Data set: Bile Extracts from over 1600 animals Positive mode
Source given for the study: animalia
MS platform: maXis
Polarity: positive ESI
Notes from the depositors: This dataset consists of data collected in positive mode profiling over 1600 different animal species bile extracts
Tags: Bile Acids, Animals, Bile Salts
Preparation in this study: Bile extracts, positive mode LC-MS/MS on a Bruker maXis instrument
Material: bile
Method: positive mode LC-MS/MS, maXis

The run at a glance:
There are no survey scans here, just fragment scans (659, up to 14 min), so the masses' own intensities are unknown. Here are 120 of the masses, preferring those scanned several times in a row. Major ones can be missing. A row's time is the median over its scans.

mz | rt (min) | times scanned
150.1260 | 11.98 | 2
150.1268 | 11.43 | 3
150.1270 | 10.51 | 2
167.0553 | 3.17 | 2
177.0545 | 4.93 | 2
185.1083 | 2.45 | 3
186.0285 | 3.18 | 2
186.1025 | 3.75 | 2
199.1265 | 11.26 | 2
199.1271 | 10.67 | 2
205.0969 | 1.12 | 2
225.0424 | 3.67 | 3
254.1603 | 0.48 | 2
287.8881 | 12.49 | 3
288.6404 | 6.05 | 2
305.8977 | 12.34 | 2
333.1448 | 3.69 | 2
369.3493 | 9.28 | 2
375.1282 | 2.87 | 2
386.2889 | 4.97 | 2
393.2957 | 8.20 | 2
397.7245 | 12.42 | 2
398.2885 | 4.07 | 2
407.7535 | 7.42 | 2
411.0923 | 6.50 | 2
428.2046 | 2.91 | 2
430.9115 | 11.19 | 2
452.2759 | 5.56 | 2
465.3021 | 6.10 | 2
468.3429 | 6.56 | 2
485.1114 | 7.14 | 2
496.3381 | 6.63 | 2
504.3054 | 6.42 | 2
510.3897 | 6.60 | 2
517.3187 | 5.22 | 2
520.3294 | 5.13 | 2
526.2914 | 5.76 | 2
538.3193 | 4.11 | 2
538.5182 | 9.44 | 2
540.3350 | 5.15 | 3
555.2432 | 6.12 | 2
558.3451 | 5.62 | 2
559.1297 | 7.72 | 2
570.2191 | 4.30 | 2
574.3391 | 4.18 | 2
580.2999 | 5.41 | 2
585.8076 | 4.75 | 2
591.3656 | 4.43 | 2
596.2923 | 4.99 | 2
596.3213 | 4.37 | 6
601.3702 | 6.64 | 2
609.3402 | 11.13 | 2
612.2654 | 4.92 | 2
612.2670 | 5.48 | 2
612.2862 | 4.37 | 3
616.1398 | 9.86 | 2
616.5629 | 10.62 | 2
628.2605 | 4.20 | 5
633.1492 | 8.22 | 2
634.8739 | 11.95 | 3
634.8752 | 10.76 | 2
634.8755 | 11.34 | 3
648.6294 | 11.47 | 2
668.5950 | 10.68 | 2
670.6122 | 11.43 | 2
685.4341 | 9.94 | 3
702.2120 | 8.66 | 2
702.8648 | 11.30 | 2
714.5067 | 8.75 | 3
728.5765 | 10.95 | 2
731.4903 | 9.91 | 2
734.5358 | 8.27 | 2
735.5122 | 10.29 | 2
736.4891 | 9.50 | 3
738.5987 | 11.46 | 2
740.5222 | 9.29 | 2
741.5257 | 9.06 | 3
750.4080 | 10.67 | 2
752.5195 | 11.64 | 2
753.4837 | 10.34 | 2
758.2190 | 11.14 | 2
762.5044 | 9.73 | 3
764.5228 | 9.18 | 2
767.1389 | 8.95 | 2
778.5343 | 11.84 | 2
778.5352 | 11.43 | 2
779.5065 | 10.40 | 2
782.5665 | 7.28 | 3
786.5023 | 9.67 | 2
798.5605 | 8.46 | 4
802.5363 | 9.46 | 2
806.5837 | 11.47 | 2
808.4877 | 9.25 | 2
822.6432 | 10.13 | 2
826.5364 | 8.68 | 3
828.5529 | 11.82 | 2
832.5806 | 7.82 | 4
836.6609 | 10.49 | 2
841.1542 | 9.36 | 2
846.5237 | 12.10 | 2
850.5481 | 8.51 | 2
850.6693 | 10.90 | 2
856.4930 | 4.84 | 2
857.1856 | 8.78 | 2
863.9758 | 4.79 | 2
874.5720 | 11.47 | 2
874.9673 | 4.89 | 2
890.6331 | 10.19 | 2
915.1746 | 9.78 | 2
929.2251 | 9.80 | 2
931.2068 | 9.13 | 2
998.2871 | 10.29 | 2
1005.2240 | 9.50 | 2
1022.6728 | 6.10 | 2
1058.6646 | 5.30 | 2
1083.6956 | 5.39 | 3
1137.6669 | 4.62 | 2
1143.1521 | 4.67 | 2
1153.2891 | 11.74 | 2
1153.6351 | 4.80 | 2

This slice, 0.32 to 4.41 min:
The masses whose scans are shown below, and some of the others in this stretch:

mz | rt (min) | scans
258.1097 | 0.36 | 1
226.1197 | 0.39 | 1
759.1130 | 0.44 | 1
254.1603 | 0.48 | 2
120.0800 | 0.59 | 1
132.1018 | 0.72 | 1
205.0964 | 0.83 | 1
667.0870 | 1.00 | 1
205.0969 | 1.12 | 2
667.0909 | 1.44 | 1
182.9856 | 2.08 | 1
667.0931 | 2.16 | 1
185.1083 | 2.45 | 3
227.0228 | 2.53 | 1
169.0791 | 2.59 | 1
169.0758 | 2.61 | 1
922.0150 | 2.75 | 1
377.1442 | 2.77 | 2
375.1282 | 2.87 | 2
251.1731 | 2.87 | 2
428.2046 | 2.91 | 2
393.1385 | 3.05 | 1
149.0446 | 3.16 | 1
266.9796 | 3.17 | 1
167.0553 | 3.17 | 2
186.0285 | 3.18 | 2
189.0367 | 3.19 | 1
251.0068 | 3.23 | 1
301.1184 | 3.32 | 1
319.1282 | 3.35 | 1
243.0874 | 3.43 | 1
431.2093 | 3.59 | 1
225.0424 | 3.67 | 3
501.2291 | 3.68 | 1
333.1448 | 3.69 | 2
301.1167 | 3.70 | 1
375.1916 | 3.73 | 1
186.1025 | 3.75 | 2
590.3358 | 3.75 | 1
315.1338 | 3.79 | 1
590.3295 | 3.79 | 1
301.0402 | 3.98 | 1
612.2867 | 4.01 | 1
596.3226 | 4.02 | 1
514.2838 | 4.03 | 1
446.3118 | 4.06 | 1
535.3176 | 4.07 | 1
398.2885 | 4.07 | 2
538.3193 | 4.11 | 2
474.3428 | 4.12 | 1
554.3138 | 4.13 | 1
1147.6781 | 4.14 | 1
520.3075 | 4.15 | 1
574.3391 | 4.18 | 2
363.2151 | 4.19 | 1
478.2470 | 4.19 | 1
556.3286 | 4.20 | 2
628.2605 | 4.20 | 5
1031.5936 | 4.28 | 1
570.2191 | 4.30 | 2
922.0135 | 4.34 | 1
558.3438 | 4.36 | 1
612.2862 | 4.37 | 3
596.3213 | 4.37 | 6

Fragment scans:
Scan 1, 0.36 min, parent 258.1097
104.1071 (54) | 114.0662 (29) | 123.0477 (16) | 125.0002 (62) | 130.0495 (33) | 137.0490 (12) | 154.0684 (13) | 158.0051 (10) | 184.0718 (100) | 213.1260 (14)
Ion formula probably C8H21NO6P+. Estimated probability 0.89.
Fragment ions:
184.0718: C5H15NO4P+ (C3H6O2 lost)
130.0495: C5H8NO3+
125.0002: C2H6O4P+ (C6H15NO2 lost)
104.1071: C5H14NO+ (C3H7O5P lost)

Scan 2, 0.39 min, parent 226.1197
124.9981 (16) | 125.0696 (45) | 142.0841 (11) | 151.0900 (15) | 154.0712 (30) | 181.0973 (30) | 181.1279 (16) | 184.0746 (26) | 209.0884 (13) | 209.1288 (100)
The ion is C8H21NO4P+. This scan alone may not settle the call. Some main peaks are unassigned, so the spectrum may be mixed.

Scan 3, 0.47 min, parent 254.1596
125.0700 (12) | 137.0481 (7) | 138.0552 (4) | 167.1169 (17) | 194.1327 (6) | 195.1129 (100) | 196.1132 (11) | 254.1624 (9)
[M+H]+ of C11H19N5O2; a weak lead is Verpacamide A, NC(N)=NCCCC1NC(=O)C2CCCN2C1=O or something close to it. This scan alone may not settle the call. Estimated probability 0.57.
Fragment ions:
254.1624: precursor
195.1129: C10H15N2O2+ (CH5N3 lost)
167.1169: C9H15N2O+ (C2H5N3O lost)
138.0552: C7H8NO2+ (C4H12N4 lost)
125.0700: C6H9N2O+ (C5H11N3O lost)

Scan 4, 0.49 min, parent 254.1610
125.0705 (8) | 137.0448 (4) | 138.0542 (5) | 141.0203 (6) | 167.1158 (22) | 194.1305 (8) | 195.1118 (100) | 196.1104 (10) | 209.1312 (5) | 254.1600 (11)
[M+H]+ of C11H19N5O2; a weak lead is Verpacamide A, NC(N)=NCCCC1NC(=O)C2CCCN2C1=O or something close to it. Estimated probability 0.67.
Fragment ions:
254.1600: precursor
195.1118: C10H15N2O2+ (CH5N3 lost)
138.0542: C7H8NO2+ (C4H12N4 lost)
137.0448: C5H5N4O+ (C6H15NO lost)
125.0705: C6H9N2O+ (C5H11N3O lost)

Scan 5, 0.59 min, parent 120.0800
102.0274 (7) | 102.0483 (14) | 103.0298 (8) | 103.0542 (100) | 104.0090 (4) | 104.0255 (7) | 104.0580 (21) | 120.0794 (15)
Ion formula probably C8H10N+. This scan alone may not settle the call. Estimated probability 0.90.
Fragment ions:
120.0794: precursor
103.0542: C8H7+ (NH3 lost)

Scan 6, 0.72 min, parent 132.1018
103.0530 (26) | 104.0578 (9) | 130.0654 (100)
Ion formula probably C6H14NO2+. Some main peaks are unassigned, so the spectrum may be mixed.

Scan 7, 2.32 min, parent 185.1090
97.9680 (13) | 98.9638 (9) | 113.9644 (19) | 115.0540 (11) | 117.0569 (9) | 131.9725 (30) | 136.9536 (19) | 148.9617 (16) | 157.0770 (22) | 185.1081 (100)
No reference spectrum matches. No formula scored well. Losses from the precursor: C2H4 to 157.0770. Small ions: 115.0540 C9H7+.

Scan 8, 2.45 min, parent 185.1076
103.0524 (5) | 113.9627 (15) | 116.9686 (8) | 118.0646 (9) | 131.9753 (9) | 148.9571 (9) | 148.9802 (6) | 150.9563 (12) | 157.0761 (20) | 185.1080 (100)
Ion formula probably C12H13N2+.

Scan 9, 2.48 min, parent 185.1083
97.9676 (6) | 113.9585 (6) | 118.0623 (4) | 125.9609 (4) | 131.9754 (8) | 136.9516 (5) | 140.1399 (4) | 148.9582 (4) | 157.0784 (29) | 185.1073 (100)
The ion is C12H13N2+. This scan alone may not settle the call.

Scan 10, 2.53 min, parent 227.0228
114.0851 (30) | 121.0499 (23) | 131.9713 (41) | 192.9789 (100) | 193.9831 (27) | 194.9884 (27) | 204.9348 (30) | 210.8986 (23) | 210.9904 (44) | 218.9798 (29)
Likely inorganic or metal-containing ion. This scan alone may not settle the call. Estimated probability 0.78.

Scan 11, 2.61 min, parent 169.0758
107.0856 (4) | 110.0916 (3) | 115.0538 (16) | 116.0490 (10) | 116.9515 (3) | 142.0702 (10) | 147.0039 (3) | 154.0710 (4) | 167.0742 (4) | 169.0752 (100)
Ion C11H9N2+, likely [M+H]+ of C11H8N2; structure open.

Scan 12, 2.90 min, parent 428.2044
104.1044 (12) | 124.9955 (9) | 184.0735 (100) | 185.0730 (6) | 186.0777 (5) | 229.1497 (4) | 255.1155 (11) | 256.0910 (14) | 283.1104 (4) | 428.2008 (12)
A weak lead: LPC 9:1;O2, C17H34NO9P, [M+H]+. Estimated probability 0.67.
Fragment ions:
428.2008: precursor
283.1104: C14H20O4P+

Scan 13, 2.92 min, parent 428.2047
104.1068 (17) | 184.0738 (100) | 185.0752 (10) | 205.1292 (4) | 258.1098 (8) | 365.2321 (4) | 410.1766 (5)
Probably LPC 9:1;O2, C17H34NO9P, as [M+H]+. Estimated probability 0.78.
Fragment ions:
258.1098: C8H21NO6P+ (C9H14O3 lost)
104.1068: C5H14NO+

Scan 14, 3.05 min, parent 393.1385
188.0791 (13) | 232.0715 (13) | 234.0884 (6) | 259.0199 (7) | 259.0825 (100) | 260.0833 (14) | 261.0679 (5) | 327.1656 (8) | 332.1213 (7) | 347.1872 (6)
[M+H]+ of C17H20N4O7; a weak lead is Riboflavol, Cc1cc2nc3c(=O)n(O)c(=O)nc-3n(CC(O)C(O)C(O)CO)c2cc1C or something close to it. Estimated probability 0.56.
Fragment ions:
332.1213: C16H18N3O5+ (CH3NO2 lost)
232.0715: C11H10N3O3+ (C6H11NO4 lost)
Chance of each structure for C17H20N4O7 [M+H]+:
Riboflavol, Cc1cc2nc3c(=O)n(O)c(=O)nc-3n(CC(O)C(O)C(O)CO)c2cc1C (0.37)
Cc1cc2nc3c(=O)[nH]c(=O)nc-3n(CC(O)C(O)C(O)CO)c2cc1CO (0.21)
COc1cc2c(cc1C)nc1c(=O)[nH]c(=O)nc-1n2CC(O)C(O)C(O)CO (0.08)
none of these (0.34)

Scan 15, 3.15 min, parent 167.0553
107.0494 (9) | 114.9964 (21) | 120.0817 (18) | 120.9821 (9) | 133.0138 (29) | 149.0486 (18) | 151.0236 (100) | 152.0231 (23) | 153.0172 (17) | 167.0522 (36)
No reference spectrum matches. Formula candidates: C6H7N4O2+ 0.30.

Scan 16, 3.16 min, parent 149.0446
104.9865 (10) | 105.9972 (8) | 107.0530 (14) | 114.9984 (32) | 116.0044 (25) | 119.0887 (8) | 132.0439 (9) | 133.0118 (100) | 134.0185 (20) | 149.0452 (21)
Ion formula probably C5H9O5+. This scan alone may not settle the call.

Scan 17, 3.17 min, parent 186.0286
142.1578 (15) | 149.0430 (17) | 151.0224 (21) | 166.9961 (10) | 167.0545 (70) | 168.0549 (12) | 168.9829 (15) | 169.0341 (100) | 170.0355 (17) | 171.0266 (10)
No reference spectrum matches. No formula scored well.

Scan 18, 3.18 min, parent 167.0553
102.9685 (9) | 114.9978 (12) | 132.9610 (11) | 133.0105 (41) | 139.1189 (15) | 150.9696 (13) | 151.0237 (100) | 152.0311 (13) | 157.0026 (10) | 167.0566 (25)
Ion formula probably C5H11O6+. This scan alone may not settle the call. Estimated probability 0.82.
Fragment ions:
151.0237: C4H7O6+ (CH4 lost)
Chance of each structure for C5H10O6 [M+H]+:
Xylonic acid, O=C(O)C(O)C(O)C(O)CO (0.25)
Xylan,Birch, OC1OC(O)C(O)C(O)C1O (0.03)
none of these (0.72)

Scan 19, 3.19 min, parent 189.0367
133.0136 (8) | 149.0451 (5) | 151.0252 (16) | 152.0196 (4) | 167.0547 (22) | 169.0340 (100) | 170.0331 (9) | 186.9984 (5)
Ion formula probably C5H10NaO6+. Another ion of the same compound would help confirm this. Some main peaks are unassigned, so the spectrum may be mixed.

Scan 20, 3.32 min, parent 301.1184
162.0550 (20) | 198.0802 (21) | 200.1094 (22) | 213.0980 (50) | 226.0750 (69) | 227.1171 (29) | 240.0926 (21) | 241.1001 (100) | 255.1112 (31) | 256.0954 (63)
Ion formula probably C16H17N2O4+. This scan alone may not settle the call.

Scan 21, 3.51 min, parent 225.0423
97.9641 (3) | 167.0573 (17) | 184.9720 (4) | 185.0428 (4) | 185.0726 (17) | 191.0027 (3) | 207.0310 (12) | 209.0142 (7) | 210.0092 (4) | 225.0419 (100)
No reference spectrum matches. No formula scored well. Losses from the precursor: H2O to 207.0310.

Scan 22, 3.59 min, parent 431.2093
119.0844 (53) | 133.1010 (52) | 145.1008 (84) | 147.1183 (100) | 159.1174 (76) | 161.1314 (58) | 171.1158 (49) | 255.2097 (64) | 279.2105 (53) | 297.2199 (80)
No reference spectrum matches. No formula scored well. Small ions: 145.1008 C11H13+, 133.1010 C10H13+.

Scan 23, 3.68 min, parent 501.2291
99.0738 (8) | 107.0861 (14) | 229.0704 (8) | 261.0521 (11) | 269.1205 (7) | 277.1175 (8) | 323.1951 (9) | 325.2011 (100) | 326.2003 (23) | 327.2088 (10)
Ion formula probably C26H38NaO6S+. Another ion of the same compound would help confirm this. Estimated probability 0.74.
Fragment ions:
323.1951: C20H28NaO2+ (C6H10O4S lost)
277.1175: C17H18NaO2+
269.1205: C14H21O3S+
229.0704: C10H13O6+
107.0861: C8H11+

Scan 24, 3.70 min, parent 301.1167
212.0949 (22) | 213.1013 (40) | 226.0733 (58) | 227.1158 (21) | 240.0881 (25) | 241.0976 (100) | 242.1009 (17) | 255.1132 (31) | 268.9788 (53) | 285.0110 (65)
Ion C16H17N2O4+, likely [M+H]+ of C16H16N2O4; structure open. Estimated probability 0.73.
Fragment ions:
255.1132: C15H15N2O2+ (CH2O2 lost)
241.0976: C14H13N2O2+ (C2H4O2 lost)
227.1158: C14H15N2O+ (C2H2O3 lost)
213.1013: C13H13N2O+ (C3H4O3 lost)

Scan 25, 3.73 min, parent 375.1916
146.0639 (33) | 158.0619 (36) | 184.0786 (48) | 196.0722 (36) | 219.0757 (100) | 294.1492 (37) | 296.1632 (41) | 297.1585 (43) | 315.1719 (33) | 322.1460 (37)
Ion formula probably C20H27N2O5+. Estimated probability 0.62.
Fragment ions:
315.1719: C18H23N2O3+ (C2H4O2 lost)
297.1585: C18H21N2O2+ (C2H6O3 lost)
296.1632: C19H22NO2+ (CH5NO3 lost)
294.1492: C19H20NO2+
219.0757: C11H11N2O3+ (C9H16O2 lost)

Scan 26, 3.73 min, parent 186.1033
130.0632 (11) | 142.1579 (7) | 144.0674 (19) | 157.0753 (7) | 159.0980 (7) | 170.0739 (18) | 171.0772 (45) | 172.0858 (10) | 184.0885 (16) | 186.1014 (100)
Ion C11H12N3+, likely [M+H]+ of C11H11N3; structure open. This scan alone may not settle the call. Estimated probability 0.83.
Fragment ions:
186.1014: precursor
172.0858: C10H10N3+ (CH2 lost)
157.0753: C10H9N2+ (CH3N lost)
130.0632: C9H8N+ (C2H4N2 lost)
Chance of each structure for C11H11N3 [M+H]+:
N-methyl-5-phenylpyrimidin-2-amine, CNc1ncc(-c2ccccc2)cn1 (0.34)
none of these (0.66)

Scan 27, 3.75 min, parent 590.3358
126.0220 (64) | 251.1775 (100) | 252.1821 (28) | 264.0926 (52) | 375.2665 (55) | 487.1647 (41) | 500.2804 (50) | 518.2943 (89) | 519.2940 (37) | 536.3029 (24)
Ion formula probably C29H52NO9S+. Another ion of the same compound would help confirm this. Estimated probability 0.79.
Fragment ions:
536.3029: C29H46NO6S+ (3 H2O lost)
519.2940: C26H47O8S+ (C3H5NO lost)
518.2943: C29H44NO5S+
375.2665: C27H35O+
251.1775: C19H23+
126.0220: C2H8NO3S+

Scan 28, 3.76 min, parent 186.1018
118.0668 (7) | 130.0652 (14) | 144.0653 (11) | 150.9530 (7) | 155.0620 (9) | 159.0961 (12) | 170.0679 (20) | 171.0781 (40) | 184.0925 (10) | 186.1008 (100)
The ion is C11H12N3+. This scan alone may not settle the call.

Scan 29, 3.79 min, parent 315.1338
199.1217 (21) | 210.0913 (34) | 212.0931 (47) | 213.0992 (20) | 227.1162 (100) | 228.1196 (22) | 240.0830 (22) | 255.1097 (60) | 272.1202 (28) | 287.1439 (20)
Ion C17H19N2O4+, likely [M+H]+ of C17H18N2O4; structure open. Estimated probability 0.89.
Fragment ions:
255.1097: C15H15N2O2+ (C2H4O2 lost)
227.1162: C14H15N2O+ (C3H4O3 lost)
210.0913: C14H12NO+ (C3H7NO3 lost)
199.1217: C13H15N2+ (C4H4O4 lost)

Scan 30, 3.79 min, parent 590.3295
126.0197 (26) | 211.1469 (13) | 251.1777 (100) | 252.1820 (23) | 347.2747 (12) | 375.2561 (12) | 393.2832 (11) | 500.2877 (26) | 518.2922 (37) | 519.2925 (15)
Ion formula probably C29H52NO9S+. Another ion of the same compound would help confirm this. Estimated probability 0.56.
Fragment ions:
519.2925: C26H47O8S+ (C3H5NO lost)
518.2922: C29H44NO5S+
375.2561: C20H39O4S+
251.1777: C19H23+
211.1469: C16H19+

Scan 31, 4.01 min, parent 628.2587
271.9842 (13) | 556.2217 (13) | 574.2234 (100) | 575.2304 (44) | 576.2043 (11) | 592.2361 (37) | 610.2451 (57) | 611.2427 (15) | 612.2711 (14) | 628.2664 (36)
Formula only (level 4): ion C34H41F2NO6P+; adduct uncertain.
Fragment ions:
628.2664: precursor
610.2451: C34H39F2NO5P+ (H2O lost)
576.2043: C33H33F2NO4P+

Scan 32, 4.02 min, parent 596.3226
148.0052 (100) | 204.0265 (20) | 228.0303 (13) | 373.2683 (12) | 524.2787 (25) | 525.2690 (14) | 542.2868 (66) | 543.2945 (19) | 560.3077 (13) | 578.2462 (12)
[M+Na]+ of C29H51NO8S; probably CC(CCC(O)C(C)C(=O)NCCS(=O)(=O)O)C1CCC2C3C(O)CC4CC(O)CCC4(C)C3CC(O)C12C or a near isomer. Estimated probability 0.73.
Fragment ions:
373.2683: C22H38NaO3+
204.0265: C8H7NNaO4+
148.0052: C4H6NO3S+
Chance of each structure for C29H51NO8S [M+Na]+:
CC(CCC(O)C(C)C(=O)NCCS(=O)(=O)O)C1CCC2C3C(O)CC4CC(O)CCC4(C)C3CC(O)C12C (0.10)
none of these (0.90)

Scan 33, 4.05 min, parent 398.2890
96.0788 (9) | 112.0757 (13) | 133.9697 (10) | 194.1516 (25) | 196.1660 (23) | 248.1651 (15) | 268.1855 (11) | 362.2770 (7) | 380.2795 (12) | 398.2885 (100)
Ion formula probably C22H40NO5+. This scan alone may not settle the call.

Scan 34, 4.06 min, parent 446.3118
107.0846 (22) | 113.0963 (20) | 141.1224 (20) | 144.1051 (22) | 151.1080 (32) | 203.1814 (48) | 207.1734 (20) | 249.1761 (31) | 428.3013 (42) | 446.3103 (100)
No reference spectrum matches. No formula scored well. Losses from the precursor: H2O to 428.3013.

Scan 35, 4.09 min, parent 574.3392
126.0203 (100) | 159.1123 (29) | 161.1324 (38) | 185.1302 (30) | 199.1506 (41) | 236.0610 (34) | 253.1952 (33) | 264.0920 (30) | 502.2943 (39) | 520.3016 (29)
[M+H]+ of C29H51NO8S; probably CC(CCC(O)C(C)C(=O)NCCS(=O)(=O)O)C1CCC2C3C(O)CC4CC(O)CCC4(C)C3CC(O)C12C or a near isomer. Estimated probability 0.78.
Fragment ions:
502.2943: C29H44NO4S+
199.1506: C12H23S+
185.1302: C14H17+
161.1324: C12H17+
126.0203: C2H8NO3S+
Chance of each structure for C29H51NO8S [M+H]+:
CC(CCC(O)C(C)C(=O)NCCS(=O)(=O)O)C1CCC2C3C(O)CC4CC(O)CCC4(C)C3CC(O)C12C (0.10)
none of these (0.90)

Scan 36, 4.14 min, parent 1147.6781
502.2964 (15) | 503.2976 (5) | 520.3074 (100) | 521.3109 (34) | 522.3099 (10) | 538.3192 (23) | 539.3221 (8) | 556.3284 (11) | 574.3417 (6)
Ion formula probably C58H103N2O16S2+. This scan alone may not settle the call. Some main peaks are unassigned, so the spectrum may be mixed.

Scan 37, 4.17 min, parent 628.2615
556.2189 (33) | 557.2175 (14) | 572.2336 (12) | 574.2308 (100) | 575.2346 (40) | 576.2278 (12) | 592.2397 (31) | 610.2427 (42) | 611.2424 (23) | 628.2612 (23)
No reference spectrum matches. No formula scored well. Losses from the precursor: 2 H2O to 592.2397, 3 H2O to 574.2308.

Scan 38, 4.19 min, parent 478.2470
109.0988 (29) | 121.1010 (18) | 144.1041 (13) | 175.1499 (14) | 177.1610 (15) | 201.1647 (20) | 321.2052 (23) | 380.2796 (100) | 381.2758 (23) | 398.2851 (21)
Ion formula probably C22H40NO8S+. Estimated probability 0.54.
Fragment ions:
398.2851: C22H40NO5+ (SO3 lost)
380.2796: C22H38NO4+ (H2O4S lost)
321.2052: C19H29O4+
175.1499: C10H23S+
121.1010: C9H13+

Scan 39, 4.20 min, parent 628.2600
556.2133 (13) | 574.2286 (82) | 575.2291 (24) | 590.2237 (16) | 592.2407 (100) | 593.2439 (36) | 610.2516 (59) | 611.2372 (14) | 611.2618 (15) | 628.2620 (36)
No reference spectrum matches. Formula candidates: C33H39N3NaO8+ 0.19. Losses from the precursor: H2O to 610.2516, 2 H2O to 592.2407, 3 H2O to 574.2286.

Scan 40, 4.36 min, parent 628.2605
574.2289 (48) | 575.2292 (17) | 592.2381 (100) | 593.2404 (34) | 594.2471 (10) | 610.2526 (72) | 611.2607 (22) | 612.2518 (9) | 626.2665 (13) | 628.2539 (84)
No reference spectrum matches. No formula scored well. Losses from the precursor: H2O to 610.2526, 2 H2O to 592.2381, 3 H2O to 574.2289.

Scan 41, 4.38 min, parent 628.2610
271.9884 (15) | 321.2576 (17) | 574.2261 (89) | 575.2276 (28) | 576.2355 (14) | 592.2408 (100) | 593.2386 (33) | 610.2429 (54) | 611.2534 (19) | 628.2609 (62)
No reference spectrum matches. No formula scored well. Losses from the precursor: 2 H2O to 592.2408, 3 H2O to 574.2261.

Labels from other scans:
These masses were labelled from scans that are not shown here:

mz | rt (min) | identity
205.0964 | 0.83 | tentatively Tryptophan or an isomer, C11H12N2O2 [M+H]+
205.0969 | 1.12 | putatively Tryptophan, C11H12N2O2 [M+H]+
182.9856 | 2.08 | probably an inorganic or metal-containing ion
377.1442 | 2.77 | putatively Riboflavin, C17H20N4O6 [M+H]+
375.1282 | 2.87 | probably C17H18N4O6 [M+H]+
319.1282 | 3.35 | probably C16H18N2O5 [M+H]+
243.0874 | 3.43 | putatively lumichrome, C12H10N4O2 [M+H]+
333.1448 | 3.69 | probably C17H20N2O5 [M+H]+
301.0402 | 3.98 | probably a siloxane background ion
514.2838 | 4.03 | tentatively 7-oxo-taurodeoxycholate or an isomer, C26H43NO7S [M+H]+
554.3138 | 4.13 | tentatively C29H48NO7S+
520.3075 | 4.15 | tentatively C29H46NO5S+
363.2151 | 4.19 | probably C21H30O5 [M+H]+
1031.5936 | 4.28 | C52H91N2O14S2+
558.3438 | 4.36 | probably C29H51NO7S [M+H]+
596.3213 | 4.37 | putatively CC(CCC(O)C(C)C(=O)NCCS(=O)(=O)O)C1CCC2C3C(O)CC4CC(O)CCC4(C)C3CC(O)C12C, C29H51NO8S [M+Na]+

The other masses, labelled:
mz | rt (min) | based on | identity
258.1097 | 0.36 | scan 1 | tentatively C8H21NO6P+
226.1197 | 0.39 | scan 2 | probably C8H21NO4P+ (the spectrum may be mixed)
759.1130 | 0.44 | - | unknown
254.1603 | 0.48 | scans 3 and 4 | tentatively Verpacamide A or an isomer, C11H19N5O2 [M+H]+
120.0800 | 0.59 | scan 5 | tentatively C8H10N+
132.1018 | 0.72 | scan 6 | tentatively C6H14NO2+ (the spectrum may be mixed)
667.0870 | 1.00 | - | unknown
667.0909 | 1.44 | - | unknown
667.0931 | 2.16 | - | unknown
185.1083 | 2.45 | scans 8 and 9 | tentatively C12H13N2+
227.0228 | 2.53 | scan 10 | probably an inorganic or metal-containing ion
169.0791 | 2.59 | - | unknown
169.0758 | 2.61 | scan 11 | probably C11H8N2 [M+H]+
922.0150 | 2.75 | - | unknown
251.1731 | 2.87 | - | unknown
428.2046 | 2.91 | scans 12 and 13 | likely LPC 9:1;O2, C17H34NO9P [M+H]+
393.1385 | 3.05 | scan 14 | tentatively Riboflavol or an isomer, C17H20N4O7 [M+H]+
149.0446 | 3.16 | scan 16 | tentatively C5H9O5+
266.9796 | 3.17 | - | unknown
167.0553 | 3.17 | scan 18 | tentatively C5H11O6+
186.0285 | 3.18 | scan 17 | unknown
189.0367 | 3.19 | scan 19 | tentatively C5H10NaO6+ (the spectrum may be mixed)
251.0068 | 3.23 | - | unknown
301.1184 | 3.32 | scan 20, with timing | probably [M+H-H2O]+ of the molecule that gives 319.1282 (C16H18N2O5)
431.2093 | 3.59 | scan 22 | unknown
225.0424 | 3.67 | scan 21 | unknown
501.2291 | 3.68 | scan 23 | tentatively C26H38NaO6S+
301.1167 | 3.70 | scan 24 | probably C16H16N2O4 [M+H]+
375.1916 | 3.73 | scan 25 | tentatively C20H27N2O5+
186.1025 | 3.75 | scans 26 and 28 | probably C11H11N3 [M+H]+
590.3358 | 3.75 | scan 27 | tentatively C29H52NO9S+
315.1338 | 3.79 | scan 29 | probably C17H18N2O4 [M+H]+
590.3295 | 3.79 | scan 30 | tentatively C29H52NO9S+
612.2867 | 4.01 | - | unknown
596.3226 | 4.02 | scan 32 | likely CC(CCC(O)C(C)C(=O)NCCS(=O)(=O)O)C1CCC2C3C(O)CC4CC(O)CCC4(C)C3CC(O)C12C or an isomer, C29H51NO8S [M+Na]+
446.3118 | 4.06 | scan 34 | unknown
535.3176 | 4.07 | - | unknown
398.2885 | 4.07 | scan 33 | tentatively C22H40NO5+
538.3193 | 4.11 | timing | probably [M+H-2H2O]+ of the molecule that gives 574.3391 (C29H51NO8S)
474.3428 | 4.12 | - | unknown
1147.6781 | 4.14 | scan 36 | tentatively C58H103N2O16S2+ (the spectrum may be mixed)
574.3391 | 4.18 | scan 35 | likely CC(CCC(O)C(C)C(=O)NCCS(=O)(=O)O)C1CCC2C3C(O)CC4CC(O)CCC4(C)C3CC(O)C12C or an isomer, C29H51NO8S [M+H]+
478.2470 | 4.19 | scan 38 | tentatively C22H40NO8S+
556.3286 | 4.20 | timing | probably [M+H-H2O]+ of the molecule that gives 574.3391 (C29H51NO8S)
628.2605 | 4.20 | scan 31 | C34H41F2NO6P+
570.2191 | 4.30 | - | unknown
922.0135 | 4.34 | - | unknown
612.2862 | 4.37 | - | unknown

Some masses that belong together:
- At 3.35 min, 2 masses probably come from one molecule, C16H18N2O5: 319.1282 [M+H]+ and 301.1184 [M+H-H2O]+.
- At 4.18 min, 3 masses probably come from one molecule, likely CC(CCC(O)C(C)C(=O)NCCS(=O)(=O)O)C1CCC2C3C(O)CC4CC(O)CCC4(C)C3CC(O)C12C or an isomer (C29H51NO8S): 574.3391 [M+H]+, 556.3286 [M+H-H2O]+ and 538.3193 [M+H-2H2O]+.